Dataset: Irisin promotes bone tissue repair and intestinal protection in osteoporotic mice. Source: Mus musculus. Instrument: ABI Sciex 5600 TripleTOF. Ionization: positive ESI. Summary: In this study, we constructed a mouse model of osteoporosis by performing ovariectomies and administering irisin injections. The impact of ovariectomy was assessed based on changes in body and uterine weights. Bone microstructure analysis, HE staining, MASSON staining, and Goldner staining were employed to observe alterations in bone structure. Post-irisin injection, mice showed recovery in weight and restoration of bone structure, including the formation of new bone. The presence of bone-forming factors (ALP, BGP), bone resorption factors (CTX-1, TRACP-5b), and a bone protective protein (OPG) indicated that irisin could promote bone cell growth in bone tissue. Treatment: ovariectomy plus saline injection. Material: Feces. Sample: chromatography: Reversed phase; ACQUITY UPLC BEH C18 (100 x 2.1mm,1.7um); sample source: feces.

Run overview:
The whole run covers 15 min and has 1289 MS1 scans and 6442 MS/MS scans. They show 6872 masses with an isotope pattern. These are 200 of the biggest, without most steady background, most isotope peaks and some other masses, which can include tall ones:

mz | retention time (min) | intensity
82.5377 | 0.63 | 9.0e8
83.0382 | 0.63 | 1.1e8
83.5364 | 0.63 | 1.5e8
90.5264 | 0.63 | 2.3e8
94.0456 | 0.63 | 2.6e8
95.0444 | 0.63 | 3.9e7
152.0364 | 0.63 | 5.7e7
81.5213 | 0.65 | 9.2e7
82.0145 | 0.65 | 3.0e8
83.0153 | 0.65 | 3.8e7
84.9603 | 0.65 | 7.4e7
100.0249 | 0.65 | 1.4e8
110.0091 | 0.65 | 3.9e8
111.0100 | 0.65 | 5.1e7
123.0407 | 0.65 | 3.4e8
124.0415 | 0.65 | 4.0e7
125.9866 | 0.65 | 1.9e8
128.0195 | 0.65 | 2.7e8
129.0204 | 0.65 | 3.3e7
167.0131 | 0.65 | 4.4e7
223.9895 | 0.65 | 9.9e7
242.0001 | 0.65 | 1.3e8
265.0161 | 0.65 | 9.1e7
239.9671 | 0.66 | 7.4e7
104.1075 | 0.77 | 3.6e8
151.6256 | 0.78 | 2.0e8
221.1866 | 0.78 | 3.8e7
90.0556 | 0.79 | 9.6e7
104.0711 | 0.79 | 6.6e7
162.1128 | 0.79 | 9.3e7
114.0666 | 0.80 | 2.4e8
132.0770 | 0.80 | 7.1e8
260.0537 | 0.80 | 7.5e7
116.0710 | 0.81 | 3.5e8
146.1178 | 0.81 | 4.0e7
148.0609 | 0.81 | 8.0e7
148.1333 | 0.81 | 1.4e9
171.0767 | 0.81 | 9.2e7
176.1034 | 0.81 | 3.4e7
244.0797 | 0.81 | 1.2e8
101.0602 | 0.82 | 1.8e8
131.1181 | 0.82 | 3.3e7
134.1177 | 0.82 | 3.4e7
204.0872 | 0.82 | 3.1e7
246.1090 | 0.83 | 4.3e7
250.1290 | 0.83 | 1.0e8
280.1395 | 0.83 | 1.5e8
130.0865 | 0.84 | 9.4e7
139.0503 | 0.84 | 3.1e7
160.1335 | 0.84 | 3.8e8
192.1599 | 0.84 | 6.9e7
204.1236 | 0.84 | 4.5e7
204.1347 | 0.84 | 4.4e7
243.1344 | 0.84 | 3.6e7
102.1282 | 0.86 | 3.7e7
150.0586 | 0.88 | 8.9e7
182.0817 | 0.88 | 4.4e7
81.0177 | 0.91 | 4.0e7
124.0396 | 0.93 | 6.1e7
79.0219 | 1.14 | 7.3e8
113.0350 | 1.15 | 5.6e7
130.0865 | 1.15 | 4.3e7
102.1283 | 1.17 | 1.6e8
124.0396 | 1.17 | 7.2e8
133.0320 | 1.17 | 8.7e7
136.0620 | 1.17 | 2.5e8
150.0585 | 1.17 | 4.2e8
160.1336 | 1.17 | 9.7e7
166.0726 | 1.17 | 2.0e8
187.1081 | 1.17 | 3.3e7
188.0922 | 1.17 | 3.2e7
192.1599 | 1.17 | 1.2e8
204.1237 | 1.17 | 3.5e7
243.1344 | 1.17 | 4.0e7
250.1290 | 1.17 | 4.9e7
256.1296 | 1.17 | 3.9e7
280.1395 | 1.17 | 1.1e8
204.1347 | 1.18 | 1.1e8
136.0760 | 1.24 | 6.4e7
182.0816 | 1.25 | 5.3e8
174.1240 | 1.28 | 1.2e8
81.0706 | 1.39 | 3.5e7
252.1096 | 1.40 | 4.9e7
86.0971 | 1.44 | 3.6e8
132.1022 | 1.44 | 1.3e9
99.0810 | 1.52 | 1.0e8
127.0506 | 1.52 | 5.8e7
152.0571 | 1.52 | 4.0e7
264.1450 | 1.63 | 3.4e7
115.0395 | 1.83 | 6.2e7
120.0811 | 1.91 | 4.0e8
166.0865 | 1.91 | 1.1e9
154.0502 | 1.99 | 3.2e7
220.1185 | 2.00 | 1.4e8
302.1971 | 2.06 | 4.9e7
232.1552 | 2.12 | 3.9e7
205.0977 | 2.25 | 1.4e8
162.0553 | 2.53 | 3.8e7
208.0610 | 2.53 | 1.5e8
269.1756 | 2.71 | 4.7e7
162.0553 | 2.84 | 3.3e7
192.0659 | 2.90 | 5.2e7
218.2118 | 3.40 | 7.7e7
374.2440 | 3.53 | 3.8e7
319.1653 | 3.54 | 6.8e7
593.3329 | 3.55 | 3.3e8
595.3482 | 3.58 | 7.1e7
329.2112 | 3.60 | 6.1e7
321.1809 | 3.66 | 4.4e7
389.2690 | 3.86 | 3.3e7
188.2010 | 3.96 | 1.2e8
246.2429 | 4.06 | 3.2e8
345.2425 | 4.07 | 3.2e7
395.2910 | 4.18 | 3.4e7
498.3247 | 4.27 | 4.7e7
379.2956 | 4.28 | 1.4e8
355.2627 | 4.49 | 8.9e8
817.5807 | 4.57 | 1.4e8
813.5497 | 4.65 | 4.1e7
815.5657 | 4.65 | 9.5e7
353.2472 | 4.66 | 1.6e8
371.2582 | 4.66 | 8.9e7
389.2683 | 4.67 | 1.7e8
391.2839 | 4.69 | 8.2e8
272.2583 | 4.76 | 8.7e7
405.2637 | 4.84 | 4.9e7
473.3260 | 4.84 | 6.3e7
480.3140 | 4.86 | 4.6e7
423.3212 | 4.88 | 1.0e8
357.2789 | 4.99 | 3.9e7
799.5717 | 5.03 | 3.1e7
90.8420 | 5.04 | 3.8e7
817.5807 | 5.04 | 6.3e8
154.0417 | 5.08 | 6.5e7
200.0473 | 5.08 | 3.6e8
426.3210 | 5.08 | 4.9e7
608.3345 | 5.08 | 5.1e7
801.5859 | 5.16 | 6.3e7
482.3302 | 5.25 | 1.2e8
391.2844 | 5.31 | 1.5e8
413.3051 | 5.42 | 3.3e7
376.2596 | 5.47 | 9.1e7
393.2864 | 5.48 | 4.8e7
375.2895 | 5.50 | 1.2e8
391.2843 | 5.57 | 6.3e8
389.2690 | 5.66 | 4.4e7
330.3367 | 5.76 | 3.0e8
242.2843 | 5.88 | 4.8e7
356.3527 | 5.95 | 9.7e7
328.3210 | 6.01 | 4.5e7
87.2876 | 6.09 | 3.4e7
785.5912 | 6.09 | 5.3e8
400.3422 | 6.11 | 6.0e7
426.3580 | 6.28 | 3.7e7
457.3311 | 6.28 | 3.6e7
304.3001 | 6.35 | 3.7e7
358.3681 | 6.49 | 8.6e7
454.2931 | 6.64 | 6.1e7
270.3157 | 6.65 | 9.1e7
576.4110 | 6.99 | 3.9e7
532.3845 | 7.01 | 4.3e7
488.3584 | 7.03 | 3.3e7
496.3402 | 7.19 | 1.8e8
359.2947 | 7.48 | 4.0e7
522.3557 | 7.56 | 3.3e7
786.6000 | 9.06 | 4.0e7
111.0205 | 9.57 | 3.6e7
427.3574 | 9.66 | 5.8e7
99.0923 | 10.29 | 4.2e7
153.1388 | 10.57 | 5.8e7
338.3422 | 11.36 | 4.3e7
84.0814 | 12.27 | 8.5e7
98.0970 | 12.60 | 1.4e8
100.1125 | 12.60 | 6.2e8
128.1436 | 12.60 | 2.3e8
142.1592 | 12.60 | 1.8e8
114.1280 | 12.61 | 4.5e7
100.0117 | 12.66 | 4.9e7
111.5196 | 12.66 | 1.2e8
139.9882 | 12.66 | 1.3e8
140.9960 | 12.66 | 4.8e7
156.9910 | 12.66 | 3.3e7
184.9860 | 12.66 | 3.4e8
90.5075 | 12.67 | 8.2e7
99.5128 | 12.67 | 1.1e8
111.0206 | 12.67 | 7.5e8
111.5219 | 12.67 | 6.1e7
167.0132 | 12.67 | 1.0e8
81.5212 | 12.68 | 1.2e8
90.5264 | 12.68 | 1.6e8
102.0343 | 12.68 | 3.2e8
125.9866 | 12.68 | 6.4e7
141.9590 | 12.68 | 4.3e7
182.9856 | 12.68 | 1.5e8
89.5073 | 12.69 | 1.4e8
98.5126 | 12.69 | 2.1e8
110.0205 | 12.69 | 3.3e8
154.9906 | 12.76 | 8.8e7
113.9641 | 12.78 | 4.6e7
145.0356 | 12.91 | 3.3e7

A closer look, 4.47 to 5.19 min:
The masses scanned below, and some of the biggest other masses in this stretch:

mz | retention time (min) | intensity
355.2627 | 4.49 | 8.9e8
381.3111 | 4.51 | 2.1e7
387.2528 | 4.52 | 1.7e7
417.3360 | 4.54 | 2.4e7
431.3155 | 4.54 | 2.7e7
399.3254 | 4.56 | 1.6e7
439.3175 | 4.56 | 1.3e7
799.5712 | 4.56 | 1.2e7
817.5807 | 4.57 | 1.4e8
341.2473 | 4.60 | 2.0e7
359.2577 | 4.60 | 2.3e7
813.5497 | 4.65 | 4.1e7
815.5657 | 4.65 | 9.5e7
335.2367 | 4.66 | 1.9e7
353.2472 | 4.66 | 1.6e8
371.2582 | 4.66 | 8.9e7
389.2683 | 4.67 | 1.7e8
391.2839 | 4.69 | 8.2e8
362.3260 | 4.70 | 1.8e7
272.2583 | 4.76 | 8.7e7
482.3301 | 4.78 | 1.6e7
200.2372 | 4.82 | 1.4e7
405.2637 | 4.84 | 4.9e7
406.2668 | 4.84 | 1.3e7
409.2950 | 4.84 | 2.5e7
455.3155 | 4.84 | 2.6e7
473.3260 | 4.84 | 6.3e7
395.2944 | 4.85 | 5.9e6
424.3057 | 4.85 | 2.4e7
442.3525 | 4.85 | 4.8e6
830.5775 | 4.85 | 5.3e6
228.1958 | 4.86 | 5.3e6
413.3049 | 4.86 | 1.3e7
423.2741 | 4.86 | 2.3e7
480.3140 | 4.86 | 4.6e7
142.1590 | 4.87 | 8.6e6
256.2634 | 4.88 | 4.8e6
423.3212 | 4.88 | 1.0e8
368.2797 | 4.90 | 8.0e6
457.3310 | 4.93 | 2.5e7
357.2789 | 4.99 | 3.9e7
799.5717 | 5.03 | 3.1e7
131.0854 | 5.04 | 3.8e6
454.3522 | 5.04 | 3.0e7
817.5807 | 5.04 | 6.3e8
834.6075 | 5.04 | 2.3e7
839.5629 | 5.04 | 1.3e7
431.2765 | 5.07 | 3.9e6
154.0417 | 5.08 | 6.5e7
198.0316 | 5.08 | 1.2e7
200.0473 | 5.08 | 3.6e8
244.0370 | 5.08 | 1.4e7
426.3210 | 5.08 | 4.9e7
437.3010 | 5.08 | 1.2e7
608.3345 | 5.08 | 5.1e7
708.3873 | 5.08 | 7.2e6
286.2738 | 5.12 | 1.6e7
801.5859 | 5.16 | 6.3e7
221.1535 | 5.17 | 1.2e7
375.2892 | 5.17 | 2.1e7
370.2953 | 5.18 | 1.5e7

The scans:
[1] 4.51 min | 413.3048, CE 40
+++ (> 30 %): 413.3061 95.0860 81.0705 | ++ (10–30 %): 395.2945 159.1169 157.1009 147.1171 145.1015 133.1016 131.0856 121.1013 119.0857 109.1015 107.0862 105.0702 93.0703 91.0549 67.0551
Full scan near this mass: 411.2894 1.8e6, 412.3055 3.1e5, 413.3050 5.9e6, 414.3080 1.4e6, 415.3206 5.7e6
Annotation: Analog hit: 9-acetyl-17-hydroxy-10,14-dimethyl-20-oxahexacyclo[11.9.0.0<2,10>.0<4,9>.0<14, 19>.0<19,21>]docosane | CC(=O)C12CCCCC1CC1C3CC4OC45CC(O)CCC5(C)C3CCC12C | [M+H-H2O]+ | delta +44.0262 | +C2H4O. (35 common, 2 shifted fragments) Ion formula C27H41O3+. The scaffold is a hypothesis.
Fragment ions: 413.3061 precursor; 395.2945 C27H39O2+ loss of H2O; 159.1169 C12H15+; 157.1009 C12H13+; 147.1171 C11H15+; 145.1015 C11H13+; 133.1016 C10H13+; 131.0856 C10H11+; 121.1013 C9H13+; 119.0857 C9H11+; 109.1015 C8H13+; 107.0862 C8H11+; 105.0702 C8H9+; 95.0860 C7H11+; 93.0703 C7H9+; 91.0549 C7H7+; 81.0705 C6H9+; 67.0551 C5H7+

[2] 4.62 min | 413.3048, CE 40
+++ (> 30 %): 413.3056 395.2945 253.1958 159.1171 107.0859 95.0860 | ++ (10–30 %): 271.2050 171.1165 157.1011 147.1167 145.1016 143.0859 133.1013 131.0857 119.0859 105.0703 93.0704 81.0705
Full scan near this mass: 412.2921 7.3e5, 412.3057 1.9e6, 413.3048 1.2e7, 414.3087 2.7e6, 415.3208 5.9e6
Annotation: Ion formula C27H41O3+; adduct and structure open. (p = 1.00).
Fragment ions: 413.3056 precursor; 395.2945 C27H39O2+ loss of H2O; 253.1958 C19H25+; 171.1165 C13H15+; 159.1171 C12H15+; 157.1011 C12H13+; 147.1167 C11H15+; 145.1016 C11H13+; 143.0859 C11H11+; 133.1013 C10H13+; 131.0857 C10H11+; 119.0859 C9H11+; 107.0859 C8H11+; 105.0703 C8H9+; 95.0860 C7H11+; 93.0704 C7H9+; 81.0705 C6H9+

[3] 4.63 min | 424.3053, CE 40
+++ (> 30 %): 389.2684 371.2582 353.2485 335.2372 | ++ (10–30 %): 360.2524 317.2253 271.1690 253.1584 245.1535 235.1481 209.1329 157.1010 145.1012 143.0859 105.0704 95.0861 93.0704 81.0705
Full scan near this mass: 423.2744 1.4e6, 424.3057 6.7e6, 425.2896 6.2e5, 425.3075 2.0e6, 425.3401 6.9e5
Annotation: Tentatively 7-Ketodeoxycholic acid, CC(CCC(=O)O)C1CCC2C3C(=O)CC4CC(O)CCC4(C)C3CC(O)C12C (C24H38O5, [M+NH4]+). (p = 0.64).
Fragment ions: 389.2684 C24H37O4+ loss of H2O + NH3; 371.2582 C24H35O3+ loss of 2 H2O + NH3; 353.2485 C24H33O2+; 335.2372 C24H31O+; 209.1329 C16H17+; 157.1010 C12H13+; 145.1012 C11H13+; 143.0859 C11H11+; 105.0704 C8H9+; 95.0861 C7H11+; 93.0704 C7H9+; 81.0705 C6H9+
Structure candidates for C24H38O5 [M+NH4]+, most likely first: 0.64 7-Ketodeoxycholic acid, CC(CCC(=O)O)C1CCC2C3C(=O)CC4CC(O)CCC4(C)C3CC(O)C12C; 0.36 none of these

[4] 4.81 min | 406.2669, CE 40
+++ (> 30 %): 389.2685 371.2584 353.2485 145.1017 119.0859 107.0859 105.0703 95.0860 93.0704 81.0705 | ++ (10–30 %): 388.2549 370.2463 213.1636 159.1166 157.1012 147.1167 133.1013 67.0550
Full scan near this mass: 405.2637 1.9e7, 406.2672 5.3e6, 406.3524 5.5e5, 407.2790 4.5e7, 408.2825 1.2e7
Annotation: Ion formula C24H37O5+; adduct and structure open. What was isolated is the M+1 isotope of that ion. (p = 0.93)

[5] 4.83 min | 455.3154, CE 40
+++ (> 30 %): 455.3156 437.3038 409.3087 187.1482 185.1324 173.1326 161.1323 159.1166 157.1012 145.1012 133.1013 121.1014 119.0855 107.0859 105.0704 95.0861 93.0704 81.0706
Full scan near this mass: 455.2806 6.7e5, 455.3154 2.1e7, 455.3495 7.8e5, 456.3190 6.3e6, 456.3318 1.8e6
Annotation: Ion formula C29H43O4+; adduct and structure open. (p = 1.00).
Fragment ions: 455.3156 precursor; 187.1482 C14H19+; 185.1324 C14H17+; 173.1326 C13H17+; 161.1323 C12H17+; 159.1166 C12H15+; 157.1012 C12H13+; 145.1012 C11H13+; 133.1013 C10H13+; 121.1014 C9H13+; 119.0855 C9H11+; 107.0859 C8H11+; 105.0704 C8H9+; 95.0861 C7H11+; 93.0704 C7H9+; 81.0706 C6H9+

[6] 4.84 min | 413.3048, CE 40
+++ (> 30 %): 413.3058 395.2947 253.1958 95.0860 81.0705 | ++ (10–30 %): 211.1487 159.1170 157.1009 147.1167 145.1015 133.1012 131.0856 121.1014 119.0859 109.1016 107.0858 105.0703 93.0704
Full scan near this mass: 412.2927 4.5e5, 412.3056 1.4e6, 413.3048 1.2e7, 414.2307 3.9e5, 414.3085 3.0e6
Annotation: Ion formula C27H41O3+; adduct and structure open. (p = 1.00). Likely class: Steroids and steroid derivatives.
Fragment ions: 413.3058 precursor; 395.2947 C27H39O2+ loss of H2O; 253.1958 C19H25+; 211.1487 C16H19+; 159.1170 C12H15+; 157.1009 C12H13+; 147.1167 C11H15+; 145.1015 C11H13+; 133.1012 C10H13+; 131.0856 C10H11+; 121.1014 C9H13+; 119.0859 C9H11+; 109.1016 C8H13+; 107.0858 C8H11+; 105.0703 C8H9+; 95.0860 C7H11+; 93.0704 C7H9+; 81.0705 C6H9+

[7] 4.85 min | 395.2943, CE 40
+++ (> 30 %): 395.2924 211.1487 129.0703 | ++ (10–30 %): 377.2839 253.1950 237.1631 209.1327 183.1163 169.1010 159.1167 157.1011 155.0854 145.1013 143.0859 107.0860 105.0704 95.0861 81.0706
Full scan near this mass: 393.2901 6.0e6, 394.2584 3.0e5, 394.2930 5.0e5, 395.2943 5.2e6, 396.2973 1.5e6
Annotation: This mass peaks at the same time as that of scan 1, which has this ion among its fragments, so it may be a piece formed before the scan. From this scan alone: Mass differences fit H2O to 377.2839. Fragments with one fitting formula: 157.1011 C12H13+, 155.0854 C12H11+, 145.1013 C11H13+, 143.0859 C11H11+, 129.0703 C10H9+, 107.0860 C8H11+, 105.0704 C8H9+, 95.0861 C7H11+, 81.0706 C6H9+. No formula scored well. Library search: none.

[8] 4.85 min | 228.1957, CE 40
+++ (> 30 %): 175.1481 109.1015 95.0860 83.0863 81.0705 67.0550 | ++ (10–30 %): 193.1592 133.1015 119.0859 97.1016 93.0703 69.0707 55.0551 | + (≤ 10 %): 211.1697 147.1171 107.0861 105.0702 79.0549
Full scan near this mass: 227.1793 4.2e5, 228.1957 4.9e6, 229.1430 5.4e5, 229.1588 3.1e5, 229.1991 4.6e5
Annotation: Ion formula C13H26NO2+; adduct and structure open. (p = 1.00).
Fragment ions: 211.1697 C13H23O2+ loss of NH3; 193.1592 C13H21O+ loss of H2O + NH3; 175.1481 C13H19+ loss of 2 H2O + NH3; 147.1171 C11H15+; 133.1015 C10H13+; 119.0859 C9H11+; 109.1015 C8H13+; 107.0861 C8H11+; 105.0702 C8H9+; 97.1016 C7H13+; 95.0860 C7H11+; 93.0703 C7H9+; 83.0863 C6H11+; 81.0705 C6H9+; 79.0549 C6H7+; 69.0707 C5H9+; 67.0550 C5H7+; 55.0551 C4H7+

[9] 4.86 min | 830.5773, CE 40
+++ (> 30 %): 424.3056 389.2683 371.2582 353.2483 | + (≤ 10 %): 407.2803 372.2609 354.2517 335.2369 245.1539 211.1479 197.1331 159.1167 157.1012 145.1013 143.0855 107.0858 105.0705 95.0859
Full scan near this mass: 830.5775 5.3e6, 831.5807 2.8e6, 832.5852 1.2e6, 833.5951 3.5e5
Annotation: This mass peaks at the same time as that of scan 3, and the two masses fit one molecule, C24H38O5, as [M+NH4]+ there and [2M+NH4]+ here. Going by this scan only: Tentatively CC(CCC(=O)O)C1CCC2C3C(O)C(=O)C4CC(O)CCC4(C)C3CCC12C or a related isomer (C24H38O5, [2M+NH4]+). This ion alone may not settle the call. (p = 0.51).
Fragment ions: 424.3056 C24H42NO5+; 407.2803 C24H39O5+; 389.2683 C24H37O4+; 371.2582 C24H35O3+; 353.2483 C24H33O2+; 335.2369 C24H31O+; 245.1539 C16H21O2+; 211.1479 C16H19+; 197.1331 C15H17+; 159.1167 C12H15+; 157.1012 C12H13+; 145.1013 C11H13+; 143.0855 C11H11+; 107.0858 C8H11+; 105.0705 C8H9+; 95.0859 C7H11+

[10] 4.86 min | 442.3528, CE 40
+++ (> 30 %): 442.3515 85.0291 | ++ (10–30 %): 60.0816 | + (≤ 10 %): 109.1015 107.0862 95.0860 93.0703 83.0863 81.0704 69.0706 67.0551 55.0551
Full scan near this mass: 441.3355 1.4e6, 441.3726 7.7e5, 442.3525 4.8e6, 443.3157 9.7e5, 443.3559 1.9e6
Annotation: Level 3: CAR 18:1;O | C25H47NO5 | [M+H]+.
Fragment ions: 442.3515 precursor; 109.1015 C8H13+; 107.0862 C8H11+; 95.0860 C7H11+; 93.0703 C7H9+; 85.0291 C4H5O2+; 83.0863 C6H11+; 81.0704 C6H9+; 69.0706 C5H9+; 67.0551 C5H7+; 60.0816 C3H10N+; 55.0551 C4H7+

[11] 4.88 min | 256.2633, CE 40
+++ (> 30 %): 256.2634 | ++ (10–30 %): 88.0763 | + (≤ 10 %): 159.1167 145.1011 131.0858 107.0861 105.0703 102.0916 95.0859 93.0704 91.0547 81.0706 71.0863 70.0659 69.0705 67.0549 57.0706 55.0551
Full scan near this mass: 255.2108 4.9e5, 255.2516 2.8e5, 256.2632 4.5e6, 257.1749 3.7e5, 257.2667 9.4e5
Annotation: Ion C16H34NO+, likely [M+H]+ of C16H33NO; structure open. (p = 0.84).
Fragment ions: 256.2634 precursor; 107.0861 C8H11+; 102.0916 C5H12NO+; 95.0859 C7H11+; 93.0704 C7H9+; 88.0763 C4H10NO+; 81.0706 C6H9+; 71.0863 C5H11+; 70.0659 C4H8N+; 69.0705 C5H9+; 67.0549 C5H7+; 57.0706 C4H9+; 55.0551 C4H7+
Structure candidates, most likely first: 0.20 Palmitamide, CCCCCCCCCCCCCCCC(N)=O as [M+H]+; 0.13 4-Dodecylmorpholine, CCCCCCCCCCCCN1CCOCC1 as [M+H]+; 0.04 Lauryldiethanolamine, CCCCCCCCCCCCN(CCO)CCO as [M+H-H2O]+; 0.63 none of these

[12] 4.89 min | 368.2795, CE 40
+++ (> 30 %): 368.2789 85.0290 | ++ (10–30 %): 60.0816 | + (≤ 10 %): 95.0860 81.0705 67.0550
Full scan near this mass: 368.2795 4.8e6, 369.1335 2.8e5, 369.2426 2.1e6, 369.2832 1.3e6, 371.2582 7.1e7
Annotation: Lipid: CAR 14:2 (C21H37NO4, [M+H]+). The chain is known only by its carbons and double bonds.
Fragment ions: 368.2789 precursor; 95.0860 C7H11+; 85.0290 C4H5O2+; 81.0705 C6H9+; 67.0550 C5H7+; 60.0816 C3H10N+

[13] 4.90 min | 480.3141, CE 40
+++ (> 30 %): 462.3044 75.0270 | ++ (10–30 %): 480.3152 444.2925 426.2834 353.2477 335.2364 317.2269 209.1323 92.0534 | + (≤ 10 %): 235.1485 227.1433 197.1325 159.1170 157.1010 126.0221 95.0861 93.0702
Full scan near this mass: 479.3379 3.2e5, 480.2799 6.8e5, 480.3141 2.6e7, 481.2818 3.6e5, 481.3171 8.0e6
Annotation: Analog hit: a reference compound | CSCCNC1CCC2(C)C(C1)CC(O)C1C2CC(O)C2(C)C(C(C)CCC(=O)O)CCC12 | [M+H]+ | delta -2.0157 | -H2. 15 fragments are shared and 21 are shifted. Formula C27H45NO4S, [M+H]+. Most simply two fewer hydrogens (one more ring or double bond), position undetermined. Treat the relationship as a lead only.
Fragment ions: 480.3152 precursor; 462.3044 C27H44NO3S+ loss of H2O; 353.2477 C24H33O2+; 317.2269 C24H29+; 227.1433 C16H19O+; 209.1323 C16H17+; 197.1325 C15H17+; 159.1170 C12H15+; 157.1010 C12H13+; 95.0861 C7H11+; 93.0702 C7H9+; 92.0534 C3H10NS+; 75.0270 C3H7S+

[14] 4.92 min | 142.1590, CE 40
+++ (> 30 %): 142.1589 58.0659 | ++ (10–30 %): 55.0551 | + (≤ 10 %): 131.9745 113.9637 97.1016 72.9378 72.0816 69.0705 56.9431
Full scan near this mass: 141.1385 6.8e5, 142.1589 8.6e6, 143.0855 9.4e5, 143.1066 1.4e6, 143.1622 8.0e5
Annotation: Ion formula C9H20N+; adduct and structure open. (p = 0.99).
Fragment ions: 142.1589 precursor; 97.1016 C7H13+ loss of C2H7N; 72.0816 C4H10N+ loss of C5H10; 69.0705 C5H9+ loss of C4H11N; 58.0659 C3H8N+ loss of C6H12; 55.0551 C4H7+ loss of C5H13N

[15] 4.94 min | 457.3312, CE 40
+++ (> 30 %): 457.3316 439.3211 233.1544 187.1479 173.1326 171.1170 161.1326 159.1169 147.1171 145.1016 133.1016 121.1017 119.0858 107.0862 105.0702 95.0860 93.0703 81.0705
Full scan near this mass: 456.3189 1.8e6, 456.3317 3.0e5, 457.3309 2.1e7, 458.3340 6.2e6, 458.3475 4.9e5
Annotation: Ion formula C29H45O4+; adduct and structure open. (p = 1.00).
Fragment ions: 457.3316 precursor; 439.3211 C29H43O3+ loss of H2O; 233.1544 C15H21O2+; 173.1326 C13H17+; 171.1170 C13H15+; 161.1326 C12H17+; 159.1169 C12H15+; 147.1171 C11H15+; 145.1016 C11H13+; 133.1016 C10H13+; 121.1017 C9H13+; 119.0858 C9H11+; 107.0862 C8H11+; 105.0702 C8H9+; 95.0860 C7H11+; 93.0703 C7H9+; 81.0705 C6H9+
Structure candidates for C29H44O4 [M+H]+, most likely first: 0.13 30-Norhederagenin, C=C1CCC2(C(=O)O)CCC3(C)C(=CCC4C5(C)CCC(O)C(C)(CO)C5CCC43C)C2C1; 0.05 CC1=C2C3=CCC4C5(C)CC(O)C(O)C(C)C5CCC4(C)C3(C)CCC2(C(=O)O)CCC1C; 0.82 none of these

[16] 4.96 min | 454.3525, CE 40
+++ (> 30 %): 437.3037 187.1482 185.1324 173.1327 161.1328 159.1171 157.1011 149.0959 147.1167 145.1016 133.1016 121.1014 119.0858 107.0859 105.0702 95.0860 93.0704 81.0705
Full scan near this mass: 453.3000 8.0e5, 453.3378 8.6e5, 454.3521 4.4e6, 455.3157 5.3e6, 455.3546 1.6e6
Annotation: Ion formula C26H48NO5+; adduct and structure open. (p = 1.00).
Fragment ions: 187.1482 C14H19+; 185.1324 C14H17+; 173.1327 C13H17+; 161.1328 C12H17+; 159.1171 C12H15+; 157.1011 C12H13+; 149.0959 C10H13O+; 147.1167 C11H15+; 145.1016 C11H13+; 133.1016 C10H13+; 121.1014 C9H13+; 119.0858 C9H11+; 107.0859 C8H11+; 105.0702 C8H9+; 95.0860 C7H11+; 93.0704 C7H9+; 81.0705 C6H9+

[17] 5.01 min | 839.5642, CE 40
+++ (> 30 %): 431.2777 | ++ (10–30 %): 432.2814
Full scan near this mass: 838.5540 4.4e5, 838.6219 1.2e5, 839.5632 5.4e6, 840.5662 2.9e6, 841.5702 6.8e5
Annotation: Ion formula C48H80NaO10+; adduct and structure open. (p = 0.99).
Fragment ions: 431.2777 C24H40NaO5+

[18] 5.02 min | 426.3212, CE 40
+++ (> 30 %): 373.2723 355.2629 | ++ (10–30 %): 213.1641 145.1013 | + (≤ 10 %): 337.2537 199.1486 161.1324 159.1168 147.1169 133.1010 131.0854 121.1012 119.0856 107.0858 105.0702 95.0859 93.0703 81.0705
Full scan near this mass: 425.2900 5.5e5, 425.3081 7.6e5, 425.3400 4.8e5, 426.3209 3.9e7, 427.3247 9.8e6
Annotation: Level 2: cholic acid | C24H40O5 | [M+NH4]+ | CC(CCC(=O)O)C1CCC2C3C(O)CC4CC(O)CCC4(C)C3CC(O)C12C.
Fragment ions: 355.2629 C24H35O2+; 337.2537 C24H33O+; 213.1641 C16H21+; 199.1486 C15H19+; 161.1324 C12H17+; 159.1168 C12H15+; 147.1169 C11H15+; 145.1013 C11H13+; 133.1010 C10H13+; 131.0854 C10H11+; 121.1012 C9H13+; 119.0856 C9H11+; 107.0858 C8H11+; 105.0702 C8H9+; 95.0859 C7H11+; 93.0703 C7H9+; 81.0705 C6H9+

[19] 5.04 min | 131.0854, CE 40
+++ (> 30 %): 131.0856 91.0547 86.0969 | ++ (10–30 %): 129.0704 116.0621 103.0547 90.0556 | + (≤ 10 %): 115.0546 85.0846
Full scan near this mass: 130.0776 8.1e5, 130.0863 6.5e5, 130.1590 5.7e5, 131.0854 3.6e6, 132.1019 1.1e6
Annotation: Mass differences fit C2H4 to 103.0547. Fragments with one fitting formula: 129.0704 C10H9+, 115.0546 C9H7+, 103.0547 C8H7+, 91.0547 C7H7+. No formula scored well. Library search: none.

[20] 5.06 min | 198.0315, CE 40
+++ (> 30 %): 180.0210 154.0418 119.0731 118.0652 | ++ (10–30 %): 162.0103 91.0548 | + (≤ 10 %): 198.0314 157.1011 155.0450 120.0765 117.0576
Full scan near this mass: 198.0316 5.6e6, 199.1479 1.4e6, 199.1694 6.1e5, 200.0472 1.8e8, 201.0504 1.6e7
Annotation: Ion formula C9H9ClNO2+; adduct and structure open. (p = 0.99).
Fragment ions: 198.0314 precursor; 180.0210 C9H7ClNO+ loss of H2O; 162.0103 C9H5ClN+ loss of 2 H2O; 154.0418 C8H9ClN+ loss of CO2; 119.0731 C8H9N+•; 118.0652 C8H8N+ loss of CHClO2; 91.0548 C7H7+

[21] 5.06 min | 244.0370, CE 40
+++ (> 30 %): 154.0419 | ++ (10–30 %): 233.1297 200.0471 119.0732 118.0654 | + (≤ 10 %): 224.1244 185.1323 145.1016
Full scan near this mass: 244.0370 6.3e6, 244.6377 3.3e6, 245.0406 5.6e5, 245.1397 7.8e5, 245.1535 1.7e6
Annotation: Mass differences fit CO2 to 200.0471. Formula candidates: C9H11NO5P+, score 0.80. If right, neutral C9H10NO5P, [M+H]+. If C9H11NO5P+: fragments: 200.0471 C8H11NO3P+, 118.0654 C8H8N+. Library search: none.

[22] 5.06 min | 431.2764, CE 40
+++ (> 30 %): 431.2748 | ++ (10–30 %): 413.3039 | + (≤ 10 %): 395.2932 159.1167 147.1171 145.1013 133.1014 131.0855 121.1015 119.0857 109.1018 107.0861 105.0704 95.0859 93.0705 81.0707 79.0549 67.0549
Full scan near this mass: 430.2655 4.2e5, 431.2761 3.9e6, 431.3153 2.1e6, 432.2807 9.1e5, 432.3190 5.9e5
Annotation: Appears at about the same time as scan 18, and together they fit one molecule, C24H40O5, as [M+NH4]+ there and [M+Na]+ here. Going by this scan only: Fragments with one fitting formula: 147.1171 C11H15+, 145.1013 C11H13+, 133.1014 C10H13+, 131.0855 C10H11+, 121.1015 C9H13+, 119.0857 C9H11+, 109.1018 C8H13+, 107.0861 C8H11+, 105.0704 C8H9+, 95.0859 C7H11+, 93.0705 C7H9+, 81.0707 C6H9+, 79.0549 C6H7+, 67.0549 C5H7+. No formula scored well. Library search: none.

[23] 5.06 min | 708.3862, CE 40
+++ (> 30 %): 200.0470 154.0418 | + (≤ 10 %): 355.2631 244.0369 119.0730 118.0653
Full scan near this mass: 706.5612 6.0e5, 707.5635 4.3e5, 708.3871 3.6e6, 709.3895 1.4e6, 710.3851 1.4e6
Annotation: Fragments with one fitting formula: 118.0653 C8H8N+. Formula candidates: C39H54N3O9+, score 0.08. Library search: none.

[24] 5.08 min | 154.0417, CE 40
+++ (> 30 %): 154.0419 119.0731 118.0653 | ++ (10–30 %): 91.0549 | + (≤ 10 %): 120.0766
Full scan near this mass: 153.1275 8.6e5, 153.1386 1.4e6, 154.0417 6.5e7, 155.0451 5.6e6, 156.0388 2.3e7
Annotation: Ion formula C8H9ClN+; adduct and structure open. (p = 0.99).
Fragment ions: 154.0419 precursor; 119.0731 C8H9N+•; 118.0653 C8H8N+ loss of HCl; 91.0549 C7H7+ loss of CH2ClN

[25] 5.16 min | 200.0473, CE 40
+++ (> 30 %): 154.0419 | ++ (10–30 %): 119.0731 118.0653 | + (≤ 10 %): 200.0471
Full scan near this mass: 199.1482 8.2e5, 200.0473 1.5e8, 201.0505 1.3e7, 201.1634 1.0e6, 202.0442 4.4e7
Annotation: C9H10ClNO2, seen as [M+H]+. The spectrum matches Fenclonine, NC(Cc1ccc(Cl)cc1)C(=O)O (MSI level 2).
Fragment ions: 200.0471 precursor; 154.0419 C8H9ClN+ loss of CH2O2; 119.0731 C8H9N+•; 118.0653 C8H8N+ loss of CH3ClO2

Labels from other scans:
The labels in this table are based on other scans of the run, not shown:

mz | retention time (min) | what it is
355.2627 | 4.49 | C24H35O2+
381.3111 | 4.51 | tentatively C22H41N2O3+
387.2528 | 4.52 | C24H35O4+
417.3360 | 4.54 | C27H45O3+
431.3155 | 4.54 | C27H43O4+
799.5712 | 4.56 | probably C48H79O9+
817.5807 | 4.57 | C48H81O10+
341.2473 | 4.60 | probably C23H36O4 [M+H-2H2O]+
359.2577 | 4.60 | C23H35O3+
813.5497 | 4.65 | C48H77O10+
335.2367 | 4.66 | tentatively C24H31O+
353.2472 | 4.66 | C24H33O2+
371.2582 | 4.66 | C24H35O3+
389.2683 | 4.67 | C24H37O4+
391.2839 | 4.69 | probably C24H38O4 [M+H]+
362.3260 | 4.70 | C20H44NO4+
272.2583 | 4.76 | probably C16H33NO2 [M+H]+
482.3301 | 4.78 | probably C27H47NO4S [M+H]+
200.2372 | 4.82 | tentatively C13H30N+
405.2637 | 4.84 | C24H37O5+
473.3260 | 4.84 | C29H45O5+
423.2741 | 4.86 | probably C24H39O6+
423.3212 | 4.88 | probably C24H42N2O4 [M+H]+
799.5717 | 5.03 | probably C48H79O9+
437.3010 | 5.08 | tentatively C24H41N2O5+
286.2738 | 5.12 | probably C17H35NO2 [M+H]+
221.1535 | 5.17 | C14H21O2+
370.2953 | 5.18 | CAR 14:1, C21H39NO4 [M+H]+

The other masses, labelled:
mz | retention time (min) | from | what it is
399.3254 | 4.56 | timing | probably [M+H-H2O]+ of the molecule that gives 417.3360 (C27H44O3)
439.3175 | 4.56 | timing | probably [M+Na]+ of the molecule that gives 417.3360 (C27H44O3)
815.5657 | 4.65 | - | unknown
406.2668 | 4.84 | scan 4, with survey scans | probably an isotope peak of 405.2637
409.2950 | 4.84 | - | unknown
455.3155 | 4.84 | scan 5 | C29H43O4+
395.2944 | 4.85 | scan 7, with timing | probably an in-source fragment of the molecule that gives 413.3049 (C27H41O3+)
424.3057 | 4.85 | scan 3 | tentatively 7-Ketodeoxycholic acid, C24H38O5 [M+NH4]+
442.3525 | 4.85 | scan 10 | CAR 18:1;O, C25H47NO5 [M+H]+
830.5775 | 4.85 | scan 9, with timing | tentatively CC(CCC(=O)O)C1CCC2C3C(O)C(=O)C4CC(O)CCC4(C)C3CCC12C or an isomer, C24H38O5 [2M+NH4]+, though it may just be [2M+NH4]+ of the molecule that gives 424.3057 (tentatively 7-Ketodeoxycholic acid)
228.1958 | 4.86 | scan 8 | C13H26NO2+
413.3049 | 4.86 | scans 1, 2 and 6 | C27H41O3+
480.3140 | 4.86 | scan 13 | probably C27H45NO4S [M+H]+
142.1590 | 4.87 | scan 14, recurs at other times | C9H20N+ (perhaps background, or a peak's tail)
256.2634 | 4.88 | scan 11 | probably C16H33NO [M+H]+
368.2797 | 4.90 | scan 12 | CAR 14:2, C21H37NO4 [M+H]+
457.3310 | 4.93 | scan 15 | C29H45O4+
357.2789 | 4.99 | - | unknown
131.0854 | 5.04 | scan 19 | unknown
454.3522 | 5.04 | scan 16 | C26H48NO5+
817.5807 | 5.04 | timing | probably [2M+H]+ of the molecule that gives 426.3210 (putatively cholic acid)
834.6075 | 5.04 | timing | probably [2M+NH4]+ of the molecule that gives 426.3210 (putatively cholic acid)
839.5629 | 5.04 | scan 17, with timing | probably [2M+Na]+ of the molecule that gives 426.3210 (putatively cholic acid)
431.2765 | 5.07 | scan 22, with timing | probably [M+Na]+ of the molecule that gives 426.3210 (putatively cholic acid)
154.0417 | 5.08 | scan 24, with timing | C8H9ClN+, probably an in-source fragment of the molecule that gives 200.0473 (putatively Fenclonine), often an added standard
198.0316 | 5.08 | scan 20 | C9H9ClNO2+
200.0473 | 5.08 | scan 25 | putatively Fenclonine, C9H10ClNO2 [M+H]+, often an added standard
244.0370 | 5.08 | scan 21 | unknown
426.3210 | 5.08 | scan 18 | putatively cholic acid, C24H40O5 [M+NH4]+
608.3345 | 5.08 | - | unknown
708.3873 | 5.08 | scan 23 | unknown
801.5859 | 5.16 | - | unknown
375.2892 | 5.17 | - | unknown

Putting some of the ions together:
- At 4.54 min, 3 masses probably come from one molecule, C27H44O3: 417.3360 [M+H]+, 439.3175 [M+Na]+ and 399.3254 [M+H-H2O]+.
- At 5.08 min, 2 masses probably come from one molecule, putatively Fenclonine (C9H10ClNO2), often an added standard: 200.0473 [M+H]+ and 154.0417 fragment.
- At 5.08 min, 5 masses probably come from one molecule, putatively cholic acid (C24H40O5): 426.3210 [M+NH4]+, 431.2765 [M+Na]+, 817.5807 [2M+H]+, 839.5629 [2M+Na]+ and 834.6075 [2M+NH4]+.